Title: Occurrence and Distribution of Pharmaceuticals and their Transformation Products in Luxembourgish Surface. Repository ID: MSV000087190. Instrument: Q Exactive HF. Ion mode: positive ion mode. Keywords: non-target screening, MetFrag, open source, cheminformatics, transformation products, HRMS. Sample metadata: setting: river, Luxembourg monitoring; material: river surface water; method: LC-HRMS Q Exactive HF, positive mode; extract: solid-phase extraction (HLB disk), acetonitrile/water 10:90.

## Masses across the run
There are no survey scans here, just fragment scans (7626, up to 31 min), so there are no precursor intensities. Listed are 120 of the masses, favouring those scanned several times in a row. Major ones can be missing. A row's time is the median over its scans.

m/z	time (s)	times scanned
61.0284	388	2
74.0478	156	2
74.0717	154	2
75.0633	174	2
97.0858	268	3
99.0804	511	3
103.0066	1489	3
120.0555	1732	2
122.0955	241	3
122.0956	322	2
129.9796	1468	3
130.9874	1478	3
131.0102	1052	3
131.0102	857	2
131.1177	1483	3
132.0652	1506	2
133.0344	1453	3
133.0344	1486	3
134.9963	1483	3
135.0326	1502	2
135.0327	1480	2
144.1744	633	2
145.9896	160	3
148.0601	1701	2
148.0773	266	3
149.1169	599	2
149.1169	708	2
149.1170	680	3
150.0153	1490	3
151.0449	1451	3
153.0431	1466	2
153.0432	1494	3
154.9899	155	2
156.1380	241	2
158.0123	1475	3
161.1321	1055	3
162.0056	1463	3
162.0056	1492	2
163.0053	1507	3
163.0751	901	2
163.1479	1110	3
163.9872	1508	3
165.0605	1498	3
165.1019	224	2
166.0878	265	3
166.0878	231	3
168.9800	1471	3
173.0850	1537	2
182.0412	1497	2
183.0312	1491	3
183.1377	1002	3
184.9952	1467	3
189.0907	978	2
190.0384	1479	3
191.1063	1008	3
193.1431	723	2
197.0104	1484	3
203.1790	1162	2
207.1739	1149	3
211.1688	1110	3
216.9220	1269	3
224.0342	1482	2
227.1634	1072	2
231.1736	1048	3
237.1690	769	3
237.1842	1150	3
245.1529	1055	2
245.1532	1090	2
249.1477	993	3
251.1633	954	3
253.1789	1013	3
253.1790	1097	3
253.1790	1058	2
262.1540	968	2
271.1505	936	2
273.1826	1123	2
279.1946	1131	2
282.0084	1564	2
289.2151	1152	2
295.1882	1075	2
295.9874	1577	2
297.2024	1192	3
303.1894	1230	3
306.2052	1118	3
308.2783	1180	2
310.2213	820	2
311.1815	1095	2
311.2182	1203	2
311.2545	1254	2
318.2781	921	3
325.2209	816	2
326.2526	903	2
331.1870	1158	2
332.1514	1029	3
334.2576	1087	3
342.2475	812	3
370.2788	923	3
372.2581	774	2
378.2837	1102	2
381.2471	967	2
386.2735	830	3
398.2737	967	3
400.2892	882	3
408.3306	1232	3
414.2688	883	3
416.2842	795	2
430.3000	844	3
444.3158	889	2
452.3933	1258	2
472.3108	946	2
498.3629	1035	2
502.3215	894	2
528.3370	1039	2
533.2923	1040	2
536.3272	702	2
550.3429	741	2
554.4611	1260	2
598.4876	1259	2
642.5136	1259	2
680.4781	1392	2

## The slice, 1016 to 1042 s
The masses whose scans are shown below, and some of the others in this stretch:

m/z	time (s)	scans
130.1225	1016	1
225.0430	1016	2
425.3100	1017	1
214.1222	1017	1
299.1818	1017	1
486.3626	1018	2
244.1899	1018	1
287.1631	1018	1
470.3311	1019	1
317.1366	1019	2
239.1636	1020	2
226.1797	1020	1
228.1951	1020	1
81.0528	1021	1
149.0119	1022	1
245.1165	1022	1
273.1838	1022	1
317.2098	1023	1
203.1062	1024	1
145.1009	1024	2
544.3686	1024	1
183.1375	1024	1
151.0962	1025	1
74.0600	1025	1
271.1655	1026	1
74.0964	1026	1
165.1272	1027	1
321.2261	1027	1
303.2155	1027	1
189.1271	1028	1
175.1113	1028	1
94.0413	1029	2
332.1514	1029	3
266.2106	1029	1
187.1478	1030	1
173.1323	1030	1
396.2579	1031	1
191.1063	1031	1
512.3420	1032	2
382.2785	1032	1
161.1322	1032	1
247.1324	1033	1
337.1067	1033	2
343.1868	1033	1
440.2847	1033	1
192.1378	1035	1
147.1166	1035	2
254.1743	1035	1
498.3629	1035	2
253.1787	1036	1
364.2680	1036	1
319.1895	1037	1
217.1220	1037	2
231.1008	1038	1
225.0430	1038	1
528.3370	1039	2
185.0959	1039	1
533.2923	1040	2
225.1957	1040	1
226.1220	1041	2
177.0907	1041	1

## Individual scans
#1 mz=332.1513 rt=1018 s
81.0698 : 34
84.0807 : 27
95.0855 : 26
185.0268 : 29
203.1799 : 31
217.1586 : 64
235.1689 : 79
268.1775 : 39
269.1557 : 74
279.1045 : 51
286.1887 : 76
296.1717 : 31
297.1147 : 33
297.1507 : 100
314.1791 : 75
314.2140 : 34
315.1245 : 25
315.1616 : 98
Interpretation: Best ion formula, uncertain: C15H26NO5S+. This scan alone may not settle the call.

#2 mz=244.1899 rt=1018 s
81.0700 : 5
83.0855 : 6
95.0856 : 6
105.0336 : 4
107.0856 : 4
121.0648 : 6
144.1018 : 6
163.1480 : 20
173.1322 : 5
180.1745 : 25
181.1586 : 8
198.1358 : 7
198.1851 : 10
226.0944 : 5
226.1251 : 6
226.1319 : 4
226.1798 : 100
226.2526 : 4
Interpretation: Ion C13H26NO3+, likely [M+H]+ of C13H25NO3; structure open. (p = 0.93). Class: Fatty Acyls.
Assigned peaks:
  226.1798 = C13H24NO2+ loss of H2O
  198.1851 = C12H24NO+ loss of CH2O2
  181.1586 = C12H21O+ loss of CH5NO2
  180.1745 = C12H22N+ loss of CH2O2 + H2O
  173.1322 = C13H17+
  163.1480 = C12H19+
  144.1018 = C7H14NO2+ loss of C6H12O
  121.0648 = C8H9O+
  107.0856 = C8H11+
  105.0336 = C7H5O+
  95.0856 = C7H11+ loss of C6H15NO3
  83.0855 = C6H11+ loss of C7H15NO3
  81.0700 = C6H9+ loss of C7H17NO3
Chance of each structure for C13H25NO3 [M+H]+:
  13-amino-13-oxotridecanoic acid, NC(=O)CCCCCCCCCCCC(=O)O (in silico) (0.21)
  other (0.79)

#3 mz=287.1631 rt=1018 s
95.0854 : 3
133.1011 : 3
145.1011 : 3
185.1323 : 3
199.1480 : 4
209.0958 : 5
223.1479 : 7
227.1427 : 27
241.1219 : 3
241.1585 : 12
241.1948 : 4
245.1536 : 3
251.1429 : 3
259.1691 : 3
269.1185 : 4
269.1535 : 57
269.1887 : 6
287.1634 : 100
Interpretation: Ion formula C18H23O3+; adduct and structure open. (p = 1.00).
Assigned peaks:
  287.1634 = precursor
  269.1535 = C18H21O2+ loss of H2O
  259.1691 = C17H23O2+ loss of CO
  251.1429 = C18H19O+ loss of 2 H2O
  245.1536 = C16H21O2+ loss of C2H2O
  241.1585 = C17H21O+ loss of CH2O2
  241.1219 = C16H17O2+ loss of C2H6O
  227.1427 = C16H19O+ loss of C2H4O2
  223.1479 = C17H19+ loss of CH2O2 + H2O
  209.0958 = C15H13O+
  199.1480 = C15H19+ loss of C3H4O3
  185.1323 = C14H17+ loss of C4H6O3
  145.1011 = C11H13+ loss of C7H10O3
  133.1011 = C10H13+ loss of C8H10O3
  95.0854 = C7H11+ loss of C11H12O3

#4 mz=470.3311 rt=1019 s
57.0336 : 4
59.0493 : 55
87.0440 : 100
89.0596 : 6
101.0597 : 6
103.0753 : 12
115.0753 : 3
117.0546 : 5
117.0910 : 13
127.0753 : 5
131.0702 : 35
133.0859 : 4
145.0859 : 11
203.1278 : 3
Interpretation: Ion C22H48NO9+, likely [M+NH4]+ of C22H44O9; structure open. (p = 0.82).
Assigned peaks:
  145.0859 = C7H13O3+
  131.0702 = C6H11O3+
  127.0753 = C7H11O2+
  117.0910 = C6H13O2+
  117.0546 = C5H9O3+
  103.0753 = C5H11O2+
  101.0597 = C5H9O2+
  89.0596 = C4H9O2+
  87.0440 = C4H7O2+
  59.0493 = C3H7O+
  57.0336 = C3H5O+

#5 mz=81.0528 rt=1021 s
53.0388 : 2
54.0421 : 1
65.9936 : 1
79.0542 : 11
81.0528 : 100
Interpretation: Best ion formula, uncertain: C5H6N+. What was isolated is the M+1 isotope of that ion.

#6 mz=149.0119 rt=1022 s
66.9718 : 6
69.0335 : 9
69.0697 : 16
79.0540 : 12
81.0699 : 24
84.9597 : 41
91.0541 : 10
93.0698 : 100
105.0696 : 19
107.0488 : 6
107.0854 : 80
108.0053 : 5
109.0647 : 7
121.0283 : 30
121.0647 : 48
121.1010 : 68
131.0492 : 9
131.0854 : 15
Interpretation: Unassigned.

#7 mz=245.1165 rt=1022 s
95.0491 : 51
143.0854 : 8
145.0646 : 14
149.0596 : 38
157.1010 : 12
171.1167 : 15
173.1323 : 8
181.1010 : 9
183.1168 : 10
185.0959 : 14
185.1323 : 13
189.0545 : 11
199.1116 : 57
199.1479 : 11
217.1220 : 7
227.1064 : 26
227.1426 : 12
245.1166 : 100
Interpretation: Ion formula C15H17O3+; adduct and structure open. (p = 1.00).
Assigned peaks:
  245.1166 = precursor
  227.1064 = C15H15O2+ loss of H2O
  217.1220 = C14H17O2+ loss of CO
  199.1116 = C14H15O+ loss of CH2O2
  189.0545 = C11H9O3+ loss of C4H8
  185.0959 = C13H13O+ loss of C2H4O2
  183.1168 = C14H15+ loss of CH2O3
  181.1010 = C14H13+ loss of CH2O2 + H2O
  173.1323 = C13H17+ loss of C2O3
  171.1167 = C13H15+ loss of C2H2O3
  157.1010 = C12H13+ loss of C3H4O3
  149.0596 = C9H9O2+ loss of C6H8O
  145.0646 = C10H9O+ loss of C5H8O2
  143.0854 = C11H11+ loss of C4H6O3
  95.0491 = C6H7O+ loss of C9H10O2

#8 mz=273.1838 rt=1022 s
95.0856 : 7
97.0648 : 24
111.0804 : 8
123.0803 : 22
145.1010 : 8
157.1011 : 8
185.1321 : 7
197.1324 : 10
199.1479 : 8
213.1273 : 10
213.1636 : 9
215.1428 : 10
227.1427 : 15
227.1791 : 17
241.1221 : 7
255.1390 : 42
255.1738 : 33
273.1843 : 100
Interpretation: Best ion formula, uncertain: C18H25O2+. (p = 0.86).
Assigned peaks:
  273.1843 = precursor
  255.1738 = C18H23O+ loss of H2O
  227.1791 = C17H23+ loss of CH2O2
  227.1427 = C16H19O+ loss of C2H6O
  215.1428 = C15H19O+ loss of C3H6O
  213.1636 = C16H21+ loss of C2H4O2
  213.1273 = C15H17O+ loss of C3H8O
  199.1479 = C15H19+ loss of C3H6O2
  197.1324 = C15H17+ loss of C3H8O2
  185.1321 = C14H17+ loss of C4H8O2
  157.1011 = C12H13+ loss of C6H12O2
  145.1010 = C11H13+ loss of C7H12O2
  123.0803 = C8H11O+ loss of C10H14O
  111.0804 = C7H11O+ loss of C11H14O
  97.0648 = C6H9O+ loss of C12H16O
  95.0856 = C7H11+ loss of C11H14O2

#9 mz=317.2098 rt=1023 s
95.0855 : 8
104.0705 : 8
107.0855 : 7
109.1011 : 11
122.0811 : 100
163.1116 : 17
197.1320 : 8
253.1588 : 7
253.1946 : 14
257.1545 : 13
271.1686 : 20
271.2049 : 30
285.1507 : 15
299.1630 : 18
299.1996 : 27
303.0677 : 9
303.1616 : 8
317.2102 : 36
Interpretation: Best ion formula, uncertain: C20H29O3+.

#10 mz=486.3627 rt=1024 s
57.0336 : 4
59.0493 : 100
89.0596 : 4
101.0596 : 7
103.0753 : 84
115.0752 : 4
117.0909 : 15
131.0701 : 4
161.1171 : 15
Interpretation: Ion C23H52NO9+, likely [M+NH4]+ of C23H48O9; structure open. (p = 0.97). Class: Organooxygen compounds.
Assigned peaks:
  161.1171 = C8H17O3+
  117.0909 = C6H13O2+
  103.0753 = C5H11O2+
  101.0596 = C5H9O2+
  59.0493 = C3H7O+
  57.0336 = C3H5O+
Chance of each structure for C23H48O9 [M+NH4]+:
  CC(O)COC(C)COC(C)COC(C)COC(C)COC(C)COC(C)COCCO (in silico) (0.09)
  CC(CO)OCC(C)OCC(C)OCC(C)OCC(C)OCC(C)OCC(C)OCCO (in silico) (0.03)
  other (0.88)

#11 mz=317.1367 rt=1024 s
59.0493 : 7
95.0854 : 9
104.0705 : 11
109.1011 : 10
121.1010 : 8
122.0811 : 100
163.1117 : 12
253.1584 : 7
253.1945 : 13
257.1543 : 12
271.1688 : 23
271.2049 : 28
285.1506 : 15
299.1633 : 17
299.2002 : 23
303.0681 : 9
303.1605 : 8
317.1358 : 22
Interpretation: Low-mass fragments fit 122.0811 C4H12NO3+, 121.1010 C9H13+, 109.1011 C8H13+, 104.0705 C4H10NO2+, 95.0854 C7H11+, 59.0493 C3H7O+.

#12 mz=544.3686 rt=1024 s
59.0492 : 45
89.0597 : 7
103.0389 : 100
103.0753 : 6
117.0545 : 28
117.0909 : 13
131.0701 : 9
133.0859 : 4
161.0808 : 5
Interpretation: Best ion formula, uncertain: C25H54NO11+. (p = 0.66).
Assigned peaks:
  161.0808 = C7H13O4+
  133.0859 = C6H13O3+
  131.0701 = C6H11O3+
  117.0909 = C6H13O2+
  117.0545 = C5H9O3+
  103.0753 = C5H11O2+
  103.0389 = C4H7O3+
  89.0597 = C4H9O2+
  59.0492 = C3H7O+

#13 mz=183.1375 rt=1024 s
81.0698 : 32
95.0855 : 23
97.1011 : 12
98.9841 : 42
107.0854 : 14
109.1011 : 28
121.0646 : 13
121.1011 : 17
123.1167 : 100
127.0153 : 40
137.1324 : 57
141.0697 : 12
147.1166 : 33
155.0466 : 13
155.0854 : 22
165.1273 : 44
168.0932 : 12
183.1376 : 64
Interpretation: Ion C11H19O2+, likely [M+H]+ of C11H18O2; structure open. (p = 0.82).
Assigned peaks:
  183.1376 = precursor
  165.1273 = C11H17O+ loss of H2O
  147.1166 = C11H15+ loss of 2 H2O
  137.1324 = C10H17+ loss of CH2O2
  123.1167 = C9H15+ loss of C2H4O2
  121.1011 = C9H13+ loss of C2H6O2
  121.0646 = C8H9O+
  109.1011 = C8H13+ loss of C3H6O2
  107.0854 = C8H11+ loss of C3H8O2
  97.1011 = C7H13+ loss of C4H6O2
  95.0855 = C7H11+ loss of C4H8O2
  81.0698 = C6H9+ loss of C5H10O2
Chance of each structure for C11H18O2 [M+H]+:
  6-(3-hexenyl)tetrahydro-2H-pyran-2-one, CCC=CCCC1CCCC(=O)O1 (0.15)
  4-Hydroxy-4-methyl-7-decenoic acid gamma-lactone, CCC=CCCC1(C)CCC(=O)O1 (0.06)
  other (0.79)

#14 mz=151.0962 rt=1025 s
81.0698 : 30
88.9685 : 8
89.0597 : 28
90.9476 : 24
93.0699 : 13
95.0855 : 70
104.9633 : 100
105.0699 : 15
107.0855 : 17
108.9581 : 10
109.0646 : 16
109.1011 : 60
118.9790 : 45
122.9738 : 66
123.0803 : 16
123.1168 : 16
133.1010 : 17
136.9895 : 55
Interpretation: Ion C6H15O4+, likely [M+H]+ of C6H14O4; structure open. Some main peaks are unassigned, so the spectrum may be mixed.

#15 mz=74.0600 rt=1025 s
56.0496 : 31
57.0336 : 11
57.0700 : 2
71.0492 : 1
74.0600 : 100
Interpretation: Best ion formula, uncertain: C3H8NO+. (p = 0.89).
Assigned peaks:
  74.0600 = precursor
  57.0336 = C3H5O+ loss of NH3
  56.0496 = C3H6N+ loss of H2O
Chance of each structure for C3H7NO [M+H]+:
  2-aminoprop-2-en-1-ol, C=C(N)CO (0.15)
  N-Methylacetamide, CNC(C)=O (0.11)
  Propanamide, CCC(N)=O (0.09)
  3-aminoprop-2-en-1-ol, NC=CCO (0.08)
  Aminoacetone, CC(=O)CN (0.07)
  other (0.50)

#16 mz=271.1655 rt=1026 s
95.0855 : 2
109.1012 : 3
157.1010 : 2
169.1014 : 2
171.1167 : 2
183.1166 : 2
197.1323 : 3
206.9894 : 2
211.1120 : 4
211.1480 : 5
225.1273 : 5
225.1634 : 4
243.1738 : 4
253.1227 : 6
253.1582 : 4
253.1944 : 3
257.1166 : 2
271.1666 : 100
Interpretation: Best ion formula, uncertain: C16H24NaO2+. This ion alone may not settle the call. (p = 0.76).
Assigned peaks:
  271.1666 = precursor
  211.1480 = C16H19+
  197.1323 = C15H17+
  183.1166 = C14H15+
  171.1167 = C13H15+
  169.1014 = C13H13+
  157.1010 = C12H13+
  109.1012 = C8H13+ loss of C8H11NaO2
  95.0855 = C7H11+ loss of C9H13NaO2

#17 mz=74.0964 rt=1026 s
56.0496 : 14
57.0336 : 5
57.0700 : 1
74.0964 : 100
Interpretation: Best ion formula, uncertain: C4H12N+.

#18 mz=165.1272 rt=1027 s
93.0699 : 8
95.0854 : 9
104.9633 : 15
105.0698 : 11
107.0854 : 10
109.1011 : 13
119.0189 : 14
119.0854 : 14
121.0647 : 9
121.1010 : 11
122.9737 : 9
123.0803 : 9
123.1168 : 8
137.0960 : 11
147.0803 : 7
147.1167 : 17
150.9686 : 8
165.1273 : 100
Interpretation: Comes out with scan 13, and the two masses fit one molecule, C11H18O2, as [M+H]+ there and [M+H-H2O]+ here. So this ion is probably C11H17O+.
Assigned peaks:
  165.1273 = precursor
  147.1167 = C11H15+ loss of H2O
  137.0960 = C9H13O+ loss of C2H4
  123.1168 = C9H15+ loss of C2H2O
  123.0803 = C8H11O+ loss of C3H6
  121.1010 = C9H13+ loss of C2H4O
  121.0647 = C8H9O+ loss of C3H8
  119.0854 = C9H11+ loss of C2H6O
  109.1011 = C8H13+ loss of C3H4O
  107.0854 = C8H11+ loss of C3H6O
  105.0698 = C8H9+ loss of C3H8O
  95.0854 = C7H11+ loss of C4H6O
  93.0699 = C7H9+ loss of C4H8O

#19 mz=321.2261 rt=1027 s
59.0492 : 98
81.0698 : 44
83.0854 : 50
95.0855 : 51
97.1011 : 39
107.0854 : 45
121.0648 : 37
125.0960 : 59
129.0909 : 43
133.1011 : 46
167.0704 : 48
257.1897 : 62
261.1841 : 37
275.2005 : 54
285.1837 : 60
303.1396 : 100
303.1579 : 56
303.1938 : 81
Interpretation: Best ion formula, uncertain: C16H33O6+. The call may need more than this one scan. (p = 0.61).
Assigned peaks:
  167.0704 = C9H11O3+
  133.1011 = C10H13+
  129.0909 = C7H13O2+ loss of C9H20O4
  125.0960 = C8H13O+
  121.0648 = C8H9O+
  107.0854 = C8H11+
  97.1011 = C7H13+
  95.0855 = C7H11+
  83.0854 = C6H11+
  81.0698 = C6H9+
  59.0492 = C3H7O+

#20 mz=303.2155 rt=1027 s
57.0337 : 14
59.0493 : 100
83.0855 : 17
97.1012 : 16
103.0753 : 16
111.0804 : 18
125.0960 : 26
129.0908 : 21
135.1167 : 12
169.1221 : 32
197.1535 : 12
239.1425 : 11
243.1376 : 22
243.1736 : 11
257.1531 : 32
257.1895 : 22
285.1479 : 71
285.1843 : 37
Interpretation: Best ion formula, uncertain: C16H31O5+. The call may need more than this one scan. (p = 0.52).
Assigned peaks:
  197.1535 = C12H21O2+ loss of C4H10O3
  169.1221 = C10H17O2+ loss of C6H14O3
  135.1167 = C10H15+
  129.0908 = C7H13O2+ loss of C9H18O3
  125.0960 = C8H13O+ loss of C8H18O4
  111.0804 = C7H11O+ loss of C9H20O4
  103.0753 = C5H11O2+
  97.1012 = C7H13+
  83.0855 = C6H11+
  59.0493 = C3H7O+
  57.0337 = C3H5O+

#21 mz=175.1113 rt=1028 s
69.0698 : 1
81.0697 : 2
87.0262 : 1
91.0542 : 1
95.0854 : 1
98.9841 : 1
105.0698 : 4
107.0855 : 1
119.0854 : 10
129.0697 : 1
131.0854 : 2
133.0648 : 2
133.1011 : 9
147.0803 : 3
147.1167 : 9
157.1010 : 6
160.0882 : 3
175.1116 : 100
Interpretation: Ion formula C12H15O+; adduct and structure open. (p = 1.00).
Assigned peaks:
  175.1116 = precursor
  160.0882 = C11H12O+•
  157.1010 = C12H13+ loss of H2O
  147.1167 = C11H15+ loss of CO
  147.0803 = C10H11O+ loss of C2H4
  133.1011 = C10H13+ loss of C2H2O
  133.0648 = C9H9O+ loss of C3H6
  131.0854 = C10H11+ loss of C2H4O
  129.0697 = C10H9+ loss of C2H6O
  119.0854 = C9H11+ loss of C3H4O
  107.0855 = C8H11+ loss of C4H4O
  105.0698 = C8H9+ loss of C4H6O
  95.0854 = C7H11+ loss of C5H4O
  91.0542 = C7H7+ loss of C5H8O
  81.0697 = C6H9+ loss of C6H6O
  69.0698 = C5H9+ loss of C7H6O

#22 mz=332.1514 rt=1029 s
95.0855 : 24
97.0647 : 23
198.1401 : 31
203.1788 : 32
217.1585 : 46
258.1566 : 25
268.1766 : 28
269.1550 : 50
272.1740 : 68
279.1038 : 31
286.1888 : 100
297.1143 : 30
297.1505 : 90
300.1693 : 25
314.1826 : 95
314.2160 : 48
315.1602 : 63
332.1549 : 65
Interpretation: Best ion formula, uncertain: C15H26NO5S+. This scan alone may not settle the call.

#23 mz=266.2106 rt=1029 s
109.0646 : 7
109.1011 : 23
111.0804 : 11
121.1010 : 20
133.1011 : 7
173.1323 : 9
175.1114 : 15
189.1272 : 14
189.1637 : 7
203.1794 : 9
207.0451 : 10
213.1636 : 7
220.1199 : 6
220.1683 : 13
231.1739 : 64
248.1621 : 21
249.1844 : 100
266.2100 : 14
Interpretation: Best ion formula, uncertain: C16H28NO2+. (p = 0.88).
Assigned peaks:
  266.2100 = precursor
  249.1844 = C16H25O2+ loss of NH3
  231.1739 = C16H23O+ loss of H2O + NH3
  220.1683 = C14H22NO+ loss of C2H6O
  213.1636 = C16H21+ loss of 2 H2O + NH3
  203.1794 = C15H23+ loss of CH5NO2
  189.1637 = C14H21+ loss of C2H7NO2
  189.1272 = C13H17O+
  173.1323 = C13H17+
  133.1011 = C10H13+ loss of C6H15NO2
  121.1010 = C9H13+ loss of C7H15NO2
  111.0804 = C7H11O+ loss of C9H17NO
  109.1011 = C8H13+ loss of C8H15NO2
  109.0646 = C7H9O+ loss of C9H19NO

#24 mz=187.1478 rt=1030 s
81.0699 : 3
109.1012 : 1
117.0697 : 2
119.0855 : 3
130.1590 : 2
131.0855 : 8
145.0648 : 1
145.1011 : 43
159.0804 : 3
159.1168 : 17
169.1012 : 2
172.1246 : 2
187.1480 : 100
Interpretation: Ion formula C14H19+; adduct and structure open. (p = 1.00).
Assigned peaks:
  187.1480 = precursor
  159.1168 = C12H15+ loss of C2H4
  145.1011 = C11H13+ loss of C3H6
  131.0855 = C10H11+ loss of C4H8
  119.0855 = C9H11+ loss of C5H8
  117.0697 = C9H9+ loss of C5H10
  81.0699 = C6H9+ loss of C8H10

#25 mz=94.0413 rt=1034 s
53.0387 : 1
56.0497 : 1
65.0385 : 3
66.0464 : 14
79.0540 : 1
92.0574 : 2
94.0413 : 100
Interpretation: Mass differences fit CO to 66.0464. Low-mass fragments fit 65.0385 C5H5+, 53.0387 C4H5+.

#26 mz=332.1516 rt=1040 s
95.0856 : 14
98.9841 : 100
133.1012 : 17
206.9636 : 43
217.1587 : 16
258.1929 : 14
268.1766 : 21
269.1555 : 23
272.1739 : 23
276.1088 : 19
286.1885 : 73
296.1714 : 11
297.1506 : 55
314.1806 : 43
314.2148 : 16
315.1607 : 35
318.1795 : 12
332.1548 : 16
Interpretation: Best ion formula, uncertain: C15H26NO5S+. This scan alone may not settle the call. Some main peaks are unassigned, so the spectrum may be mixed.

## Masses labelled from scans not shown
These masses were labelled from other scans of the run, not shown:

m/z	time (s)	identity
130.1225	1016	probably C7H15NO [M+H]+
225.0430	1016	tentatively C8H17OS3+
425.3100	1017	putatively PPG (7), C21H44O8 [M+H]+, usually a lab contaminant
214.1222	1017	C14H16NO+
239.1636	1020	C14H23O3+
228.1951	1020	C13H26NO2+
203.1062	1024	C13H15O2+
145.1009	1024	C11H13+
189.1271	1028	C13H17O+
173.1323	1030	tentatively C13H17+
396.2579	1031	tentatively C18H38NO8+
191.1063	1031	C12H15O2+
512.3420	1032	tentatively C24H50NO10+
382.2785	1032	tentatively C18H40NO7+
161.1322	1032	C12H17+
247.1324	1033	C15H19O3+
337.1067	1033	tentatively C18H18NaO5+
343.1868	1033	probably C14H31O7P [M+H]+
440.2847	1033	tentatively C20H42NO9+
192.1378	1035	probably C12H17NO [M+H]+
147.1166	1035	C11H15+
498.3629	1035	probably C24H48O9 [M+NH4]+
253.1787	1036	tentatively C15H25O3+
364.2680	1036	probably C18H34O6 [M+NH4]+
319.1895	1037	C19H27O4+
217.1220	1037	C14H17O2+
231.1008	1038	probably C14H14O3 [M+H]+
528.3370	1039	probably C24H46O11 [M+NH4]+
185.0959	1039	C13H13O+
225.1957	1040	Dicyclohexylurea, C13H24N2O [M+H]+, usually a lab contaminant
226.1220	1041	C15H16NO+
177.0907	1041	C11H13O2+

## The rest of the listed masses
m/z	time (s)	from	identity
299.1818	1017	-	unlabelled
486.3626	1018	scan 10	probably C23H48O9 [M+NH4]+
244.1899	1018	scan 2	probably C13H25NO3 [M+H]+
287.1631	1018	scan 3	C18H23O3+
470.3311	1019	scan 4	probably C22H44O9 [M+NH4]+
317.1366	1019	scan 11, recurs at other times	unlabelled (perhaps background, or a peak's tail)
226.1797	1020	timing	probably [M+H-H2O]+ of the molecule that gives 244.1899 (C13H25NO3)
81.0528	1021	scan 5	perhaps an isotope peak of C5H6N+
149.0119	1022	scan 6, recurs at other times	unlabelled (perhaps background, or a peak's tail)
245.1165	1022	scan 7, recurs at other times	C15H17O3+ (perhaps background, or a peak's tail)
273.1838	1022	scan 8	tentatively C18H25O2+
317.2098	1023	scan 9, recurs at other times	tentatively C20H29O3+ (perhaps background, or a peak's tail)
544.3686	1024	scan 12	tentatively C25H54NO11+
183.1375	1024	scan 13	probably C11H18O2 [M+H]+
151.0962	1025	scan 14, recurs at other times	probably C6H14O4 [M+H]+ (the spectrum may be mixed) (perhaps background, or a peak's tail)
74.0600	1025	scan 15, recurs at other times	tentatively C3H8NO+ (perhaps background, or a peak's tail)
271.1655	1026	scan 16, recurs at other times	tentatively C16H24NaO2+ (perhaps background, or a peak's tail)
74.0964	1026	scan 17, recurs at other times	tentatively C4H12N+ (perhaps background, or a peak's tail)
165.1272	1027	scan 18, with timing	probably [M+H-H2O]+ of the molecule that gives 183.1375 (C11H18O2)
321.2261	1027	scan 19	tentatively C16H33O6+
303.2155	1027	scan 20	tentatively C16H31O5+
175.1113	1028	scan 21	C12H15O+
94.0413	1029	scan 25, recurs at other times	unlabelled (perhaps background, or a peak's tail)
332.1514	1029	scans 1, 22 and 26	tentatively C15H26NO5S+
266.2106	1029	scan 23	tentatively C16H28NO2+
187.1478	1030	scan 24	C14H19+
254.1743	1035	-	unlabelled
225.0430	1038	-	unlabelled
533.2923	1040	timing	probably [M+Na]+ of the molecule that gives 528.3370 (C24H46O11)

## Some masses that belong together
- At 1018 s, 2 masses probably come from one molecule, C13H25NO3: 244.1899 [M+H]+ and 226.1797 [M+H-H2O]+.
- At 1024 s, 2 masses probably come from one molecule, C11H18O2: 183.1375 [M+H]+ and 165.1272 [M+H-H2O]+.
- At 1039 s, 2 masses probably come from one molecule, C24H46O11: 528.3370 [M+NH4]+ and 533.2923 [M+Na]+.